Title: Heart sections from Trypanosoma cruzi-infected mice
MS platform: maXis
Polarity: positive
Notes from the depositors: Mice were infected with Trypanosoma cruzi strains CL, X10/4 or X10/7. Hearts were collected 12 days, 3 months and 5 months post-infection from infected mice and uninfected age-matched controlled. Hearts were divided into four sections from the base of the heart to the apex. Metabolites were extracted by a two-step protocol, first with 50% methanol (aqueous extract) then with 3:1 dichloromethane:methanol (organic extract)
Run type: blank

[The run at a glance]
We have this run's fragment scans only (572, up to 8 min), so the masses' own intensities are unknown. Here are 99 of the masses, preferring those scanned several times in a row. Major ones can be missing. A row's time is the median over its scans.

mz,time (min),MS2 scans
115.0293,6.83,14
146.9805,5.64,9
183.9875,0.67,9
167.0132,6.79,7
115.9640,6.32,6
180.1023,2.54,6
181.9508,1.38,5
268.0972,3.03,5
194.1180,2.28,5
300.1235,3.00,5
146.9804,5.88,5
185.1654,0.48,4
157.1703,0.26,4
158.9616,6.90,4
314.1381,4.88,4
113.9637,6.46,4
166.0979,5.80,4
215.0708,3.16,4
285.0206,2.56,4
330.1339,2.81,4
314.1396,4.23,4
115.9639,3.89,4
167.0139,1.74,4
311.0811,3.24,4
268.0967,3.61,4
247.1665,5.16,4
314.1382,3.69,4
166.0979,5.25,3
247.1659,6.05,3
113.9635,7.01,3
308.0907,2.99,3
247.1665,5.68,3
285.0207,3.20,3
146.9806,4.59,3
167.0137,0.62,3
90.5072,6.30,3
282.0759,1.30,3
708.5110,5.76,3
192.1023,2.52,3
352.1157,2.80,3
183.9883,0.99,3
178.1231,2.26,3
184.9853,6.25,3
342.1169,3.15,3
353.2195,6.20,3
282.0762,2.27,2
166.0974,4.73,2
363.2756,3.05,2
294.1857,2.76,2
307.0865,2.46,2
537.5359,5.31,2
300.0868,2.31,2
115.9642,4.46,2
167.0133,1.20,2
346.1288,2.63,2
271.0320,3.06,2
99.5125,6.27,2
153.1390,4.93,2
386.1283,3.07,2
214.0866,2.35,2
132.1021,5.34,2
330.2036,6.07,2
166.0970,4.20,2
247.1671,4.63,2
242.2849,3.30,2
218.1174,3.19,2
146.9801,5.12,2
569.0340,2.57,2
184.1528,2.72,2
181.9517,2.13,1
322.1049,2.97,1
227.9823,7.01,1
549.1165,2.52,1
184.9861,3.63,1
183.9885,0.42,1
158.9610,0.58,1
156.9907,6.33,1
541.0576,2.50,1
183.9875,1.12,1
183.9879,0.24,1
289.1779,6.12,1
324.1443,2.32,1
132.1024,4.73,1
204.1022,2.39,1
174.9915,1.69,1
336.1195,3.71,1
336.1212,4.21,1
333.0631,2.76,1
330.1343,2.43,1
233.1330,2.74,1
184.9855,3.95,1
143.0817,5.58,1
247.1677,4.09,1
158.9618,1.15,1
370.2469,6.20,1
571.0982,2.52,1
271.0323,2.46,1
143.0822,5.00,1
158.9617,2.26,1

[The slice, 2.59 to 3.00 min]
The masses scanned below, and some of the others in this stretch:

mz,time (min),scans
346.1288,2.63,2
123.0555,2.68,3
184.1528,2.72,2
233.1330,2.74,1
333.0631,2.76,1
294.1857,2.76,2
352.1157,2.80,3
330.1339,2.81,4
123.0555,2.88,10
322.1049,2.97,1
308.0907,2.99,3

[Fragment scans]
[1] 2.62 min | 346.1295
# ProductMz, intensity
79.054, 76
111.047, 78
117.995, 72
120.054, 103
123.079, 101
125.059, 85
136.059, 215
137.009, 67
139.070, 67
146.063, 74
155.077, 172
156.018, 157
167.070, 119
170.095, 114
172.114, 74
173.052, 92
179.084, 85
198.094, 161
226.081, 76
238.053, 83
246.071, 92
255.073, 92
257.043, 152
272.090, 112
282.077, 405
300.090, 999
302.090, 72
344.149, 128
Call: Tentative composition C18H20NO6+. Much of the strong signal is not assigned to this ion.

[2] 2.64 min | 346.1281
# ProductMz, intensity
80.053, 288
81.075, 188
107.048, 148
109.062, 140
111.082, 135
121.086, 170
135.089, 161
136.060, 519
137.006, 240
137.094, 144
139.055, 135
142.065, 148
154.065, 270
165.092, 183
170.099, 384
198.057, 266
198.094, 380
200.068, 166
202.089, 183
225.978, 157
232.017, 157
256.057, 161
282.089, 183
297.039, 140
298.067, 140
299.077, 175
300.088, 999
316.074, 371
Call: Neutral losses: C2H6O to 300.088, C6H10O4 to 200.068. Fragments with one fitting formula: 142.065 C10H8N+, 121.086 C5H13O3+, 111.082 C7H11O+. No confident formula. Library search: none.

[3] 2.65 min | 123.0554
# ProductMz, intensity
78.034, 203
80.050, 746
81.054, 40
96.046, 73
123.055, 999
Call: The ion is C6H7N2O+. (p = 1.00). Class: Pyridines and derivatives.
Annotated peaks:
  78.034 C5H4N+
  80.050 C5H6N+
  96.046 C5H6NO+
  123.055 C6H7N2O+ (precursor)

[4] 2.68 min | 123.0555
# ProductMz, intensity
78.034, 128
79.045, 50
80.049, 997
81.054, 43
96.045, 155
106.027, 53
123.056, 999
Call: Likely Nicotinamide, NC(=O)c1cccnc1 (C6H6N2O, [M+H]+). (p = 0.90).
Structure candidates for C6H6N2O [M+H]+, most likely first:
  Nicotinamide, NC(=O)c1cccnc1, p=90%
  none of these, p=10%
Annotated peaks:
  78.034 C5H4N+
  80.049 C5H6N+
  96.045 C5H6NO+
  123.056 C6H7N2O+ (precursor)

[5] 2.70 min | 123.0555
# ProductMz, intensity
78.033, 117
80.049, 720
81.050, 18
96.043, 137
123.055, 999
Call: C6H6N2O, seen as [M+H]+; assigned to Nicotinamide, NC(=O)c1cccnc1. (p = 0.90). Class: Pyridines and derivatives.
Structure candidates for C6H6N2O [M+H]+, most likely first:
  Nicotinamide, NC(=O)c1cccnc1, p=90%
  none of these, p=10%
Annotated peaks:
  78.033 C5H4N+
  80.049 C5H6N+
  96.043 C5H6NO+
  123.055 C6H7N2O+ (precursor)

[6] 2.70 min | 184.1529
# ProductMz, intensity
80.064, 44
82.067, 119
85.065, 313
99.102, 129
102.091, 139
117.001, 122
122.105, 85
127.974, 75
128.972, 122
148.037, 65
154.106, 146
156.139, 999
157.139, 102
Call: Reads as inorganic or metal-containing ion. A better scan would help confirm this. (p = 0.78)

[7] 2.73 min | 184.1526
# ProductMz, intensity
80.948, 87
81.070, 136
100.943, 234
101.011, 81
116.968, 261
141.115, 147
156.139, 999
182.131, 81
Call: Reads as inorganic or metal-containing ion. A better scan would help confirm this. (p = 0.77)

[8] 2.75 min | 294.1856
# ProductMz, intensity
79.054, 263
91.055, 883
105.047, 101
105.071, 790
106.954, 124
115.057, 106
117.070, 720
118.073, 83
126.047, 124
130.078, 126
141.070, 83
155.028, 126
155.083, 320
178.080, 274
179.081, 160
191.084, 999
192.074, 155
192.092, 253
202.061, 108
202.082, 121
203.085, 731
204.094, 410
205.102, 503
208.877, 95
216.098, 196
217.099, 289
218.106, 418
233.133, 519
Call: The ion is C20H24NO+. (p = 1.00). Class: Dibenzocycloheptenes.
Annotated peaks:
  79.054 C6H7+
  91.055 C7H7+
  105.071 C8H9+
  117.070 C9H9+
  141.070 C11H9+
  191.084 C15H11+
  205.102 C16H13+
  217.099 C17H13+
  233.133 C18H17+

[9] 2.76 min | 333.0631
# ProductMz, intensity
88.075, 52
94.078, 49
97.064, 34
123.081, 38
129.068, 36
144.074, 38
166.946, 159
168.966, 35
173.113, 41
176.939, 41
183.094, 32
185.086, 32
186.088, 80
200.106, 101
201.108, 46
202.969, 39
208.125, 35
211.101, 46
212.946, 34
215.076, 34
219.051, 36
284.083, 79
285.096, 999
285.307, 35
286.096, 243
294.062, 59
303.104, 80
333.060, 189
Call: [M+Na]+ of C12H14N4O4S; a weak lead is Sulfadoxine, COc1ncnc(NS(=O)(=O)c2ccc(N)cc2)c1OC or something close to it. Another ion of the same compound would help confirm this. (p = 0.68).
Annotated peaks:
  88.075 C4H10NO+
  285.096 C12H14N4NaO3+
  333.060 C12H14N4NaO4S+ (precursor)

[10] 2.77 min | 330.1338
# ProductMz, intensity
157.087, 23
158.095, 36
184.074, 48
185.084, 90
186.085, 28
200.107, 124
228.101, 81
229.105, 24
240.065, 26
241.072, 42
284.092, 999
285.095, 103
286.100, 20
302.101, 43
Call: Ion C18H20NO5+, likely [M+H]+ of C18H19NO5; structure open. (p = 0.94).
Structure candidates for C18H19NO5 [M+H]+, most likely first:
  CCOC(=O)c1cn2c(cc1=O)-c1cc(OC)c(O)cc1CC2C, p=4%
  CCOC(=O)c1cn2c(cc1=O)-c1cc(C)c(O)cc1OCC2C, p=4%
  CCOC(=O)c1cn2c(cc1=O)-c1cc(O)c(OC)cc1CC2C, p=4%
  none of these, p=88%
Annotated peaks:
  200.107 C13H14NO+
  228.101 C14H14NO2+
  284.092 C16H14NO4+
  302.101 C16H16NO5+

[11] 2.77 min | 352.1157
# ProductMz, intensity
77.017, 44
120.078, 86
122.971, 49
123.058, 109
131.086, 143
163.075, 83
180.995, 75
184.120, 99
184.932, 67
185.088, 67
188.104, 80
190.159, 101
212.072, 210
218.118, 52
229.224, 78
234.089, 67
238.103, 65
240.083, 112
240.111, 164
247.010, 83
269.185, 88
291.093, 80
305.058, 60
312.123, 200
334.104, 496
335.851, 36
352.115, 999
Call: Comes out with scan 10, and the two masses fit one molecule, C18H19NO5, as [M+H]+ there and [M+Na]+ here. The ion is then C18H19NNaO5+.
Annotated peaks:
  120.078 C6H11NNa+
  131.086 C10H11+
  163.075 C10H11O2+
  188.104 C10H15NNaO+
  212.072 C13H10NO2+
  218.118 C13H16NO2+
  234.089 C14H13NNaO+
  334.104 C18H17NNaO4+
  352.115 C18H19NNaO5+ (precursor)

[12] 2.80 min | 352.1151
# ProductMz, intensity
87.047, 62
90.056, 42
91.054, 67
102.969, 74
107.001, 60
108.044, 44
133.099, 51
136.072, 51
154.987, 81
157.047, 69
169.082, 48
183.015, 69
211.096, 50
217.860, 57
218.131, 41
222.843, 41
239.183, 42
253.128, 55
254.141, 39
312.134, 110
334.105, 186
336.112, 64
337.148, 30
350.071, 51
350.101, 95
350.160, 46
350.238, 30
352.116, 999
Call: Comes out with scan 10, and the two masses fit one molecule, C18H19NO5, as [M+H]+ there and [M+Na]+ here. So this ion is probably C18H19NNaO5+.

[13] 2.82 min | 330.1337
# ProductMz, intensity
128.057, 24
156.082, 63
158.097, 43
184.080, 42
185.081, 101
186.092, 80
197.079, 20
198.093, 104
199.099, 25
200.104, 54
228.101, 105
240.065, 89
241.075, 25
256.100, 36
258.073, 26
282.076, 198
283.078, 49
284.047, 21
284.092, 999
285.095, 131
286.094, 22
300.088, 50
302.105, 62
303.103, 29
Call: Ion C18H20NO5+, likely [M+H]+ of C18H19NO5; structure open. (p = 0.90).
Annotated peaks:
  156.082 C11H10N+
  158.097 C11H12N+
  185.081 C9H13O4+
  186.092 C12H12NO+
  198.093 C13H12NO+
  228.101 C14H14NO2+
  240.065 C14H10NO3+
  282.076 C16H12NO4+
  284.092 C16H14NO4+
  300.088 C16H14NO5+
  302.105 C16H16NO5+

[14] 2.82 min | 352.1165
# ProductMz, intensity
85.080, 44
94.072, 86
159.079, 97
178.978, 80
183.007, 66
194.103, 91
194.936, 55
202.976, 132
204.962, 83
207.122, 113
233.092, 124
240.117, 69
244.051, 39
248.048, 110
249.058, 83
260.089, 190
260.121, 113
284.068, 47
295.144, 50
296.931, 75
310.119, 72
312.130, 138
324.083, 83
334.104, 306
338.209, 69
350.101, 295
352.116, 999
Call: Comes out with scan 10, and the two masses fit one molecule, C18H19NO5, as [M+H]+ there and [M+Na]+ here. So this ion is probably C18H19NNaO5+.

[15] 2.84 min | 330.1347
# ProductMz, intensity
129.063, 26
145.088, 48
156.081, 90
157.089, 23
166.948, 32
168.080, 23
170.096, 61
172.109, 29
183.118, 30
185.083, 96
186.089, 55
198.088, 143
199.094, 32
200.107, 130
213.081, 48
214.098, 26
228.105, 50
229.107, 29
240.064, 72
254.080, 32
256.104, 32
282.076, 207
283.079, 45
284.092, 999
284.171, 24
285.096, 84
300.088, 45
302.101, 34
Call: Ion C18H20NO5+, likely [M+H]+ of C18H19NO5; structure open. (p = 0.86).
Annotated peaks:
  156.081 C11H10N+
  170.096 C12H12N+
  200.107 C13H14NO+
  240.064 C14H10NO3+
  282.076 C16H12NO4+
  284.092 C16H14NO4+
  300.088 C16H14NO5+

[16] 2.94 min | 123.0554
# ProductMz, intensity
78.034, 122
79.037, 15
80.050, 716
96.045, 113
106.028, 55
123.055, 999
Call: Likely Nicotinamide, NC(=O)c1cccnc1 (C6H6N2O, [M+H]+). (p = 0.90). Class: Pyridines and derivatives.
Structure candidates for C6H6N2O [M+H]+, most likely first:
  Nicotinamide, NC(=O)c1cccnc1, p=90%
  none of these, p=10%
Annotated peaks:
  78.034 C5H4N+
  80.050 C5H6N+
  96.045 C5H6NO+
  106.028 C6H4NO+
  123.055 C6H7N2O+ (precursor)

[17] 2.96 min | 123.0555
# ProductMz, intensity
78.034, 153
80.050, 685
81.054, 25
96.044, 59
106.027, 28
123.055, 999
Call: Likely Nicotinamide, NC(=O)c1cccnc1 (C6H6N2O, [M+H]+). (p = 0.90).
Structure candidates for C6H6N2O [M+H]+, most likely first:
  Nicotinamide, NC(=O)c1cccnc1, p=90%
  none of these, p=10%
Annotated peaks:
  78.034 C5H4N+
  80.050 C5H6N+
  96.044 C5H6NO+
  106.027 C6H4NO+
  123.055 C6H7N2O+ (precursor)

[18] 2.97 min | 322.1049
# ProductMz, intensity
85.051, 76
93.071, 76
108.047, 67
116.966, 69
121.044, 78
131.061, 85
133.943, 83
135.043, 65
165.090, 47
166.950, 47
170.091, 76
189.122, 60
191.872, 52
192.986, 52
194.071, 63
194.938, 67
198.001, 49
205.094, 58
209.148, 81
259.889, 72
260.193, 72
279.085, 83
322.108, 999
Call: The ion is C17H17NNaO4+. Another ion of the same compound would help confirm this.

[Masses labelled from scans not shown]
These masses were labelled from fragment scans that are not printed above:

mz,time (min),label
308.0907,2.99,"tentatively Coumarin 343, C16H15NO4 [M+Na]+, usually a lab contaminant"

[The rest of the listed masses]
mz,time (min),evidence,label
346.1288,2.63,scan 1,tentatively C18H20NO6+ (the spectrum may be mixed)
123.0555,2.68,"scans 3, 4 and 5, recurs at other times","likely Nicotinamide, C6H6N2O [M+H]+ (perhaps background, or a peak's tail)"
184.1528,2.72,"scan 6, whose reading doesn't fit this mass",unlabelled
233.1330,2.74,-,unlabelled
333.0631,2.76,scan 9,"tentatively Sulfadoxine or an isomer, C12H14N4O4S [M+Na]+, often an added standard"
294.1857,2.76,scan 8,C20H24NO+
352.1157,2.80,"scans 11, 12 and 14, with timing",probably [M+Na]+ of the molecule that gives 330.1339 (C18H19NO5)
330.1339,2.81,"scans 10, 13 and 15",probably C18H19NO5 [M+H]+
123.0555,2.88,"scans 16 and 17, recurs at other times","likely Nicotinamide, C6H6N2O [M+H]+ (perhaps background, or a peak's tail)"
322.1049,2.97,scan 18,probably C17H17NNaO4+

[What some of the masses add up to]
- At 2.81 min, 2 masses probably come from one molecule, C18H19NO5: 330.1339 [M+H]+ and 352.1157 [M+Na]+.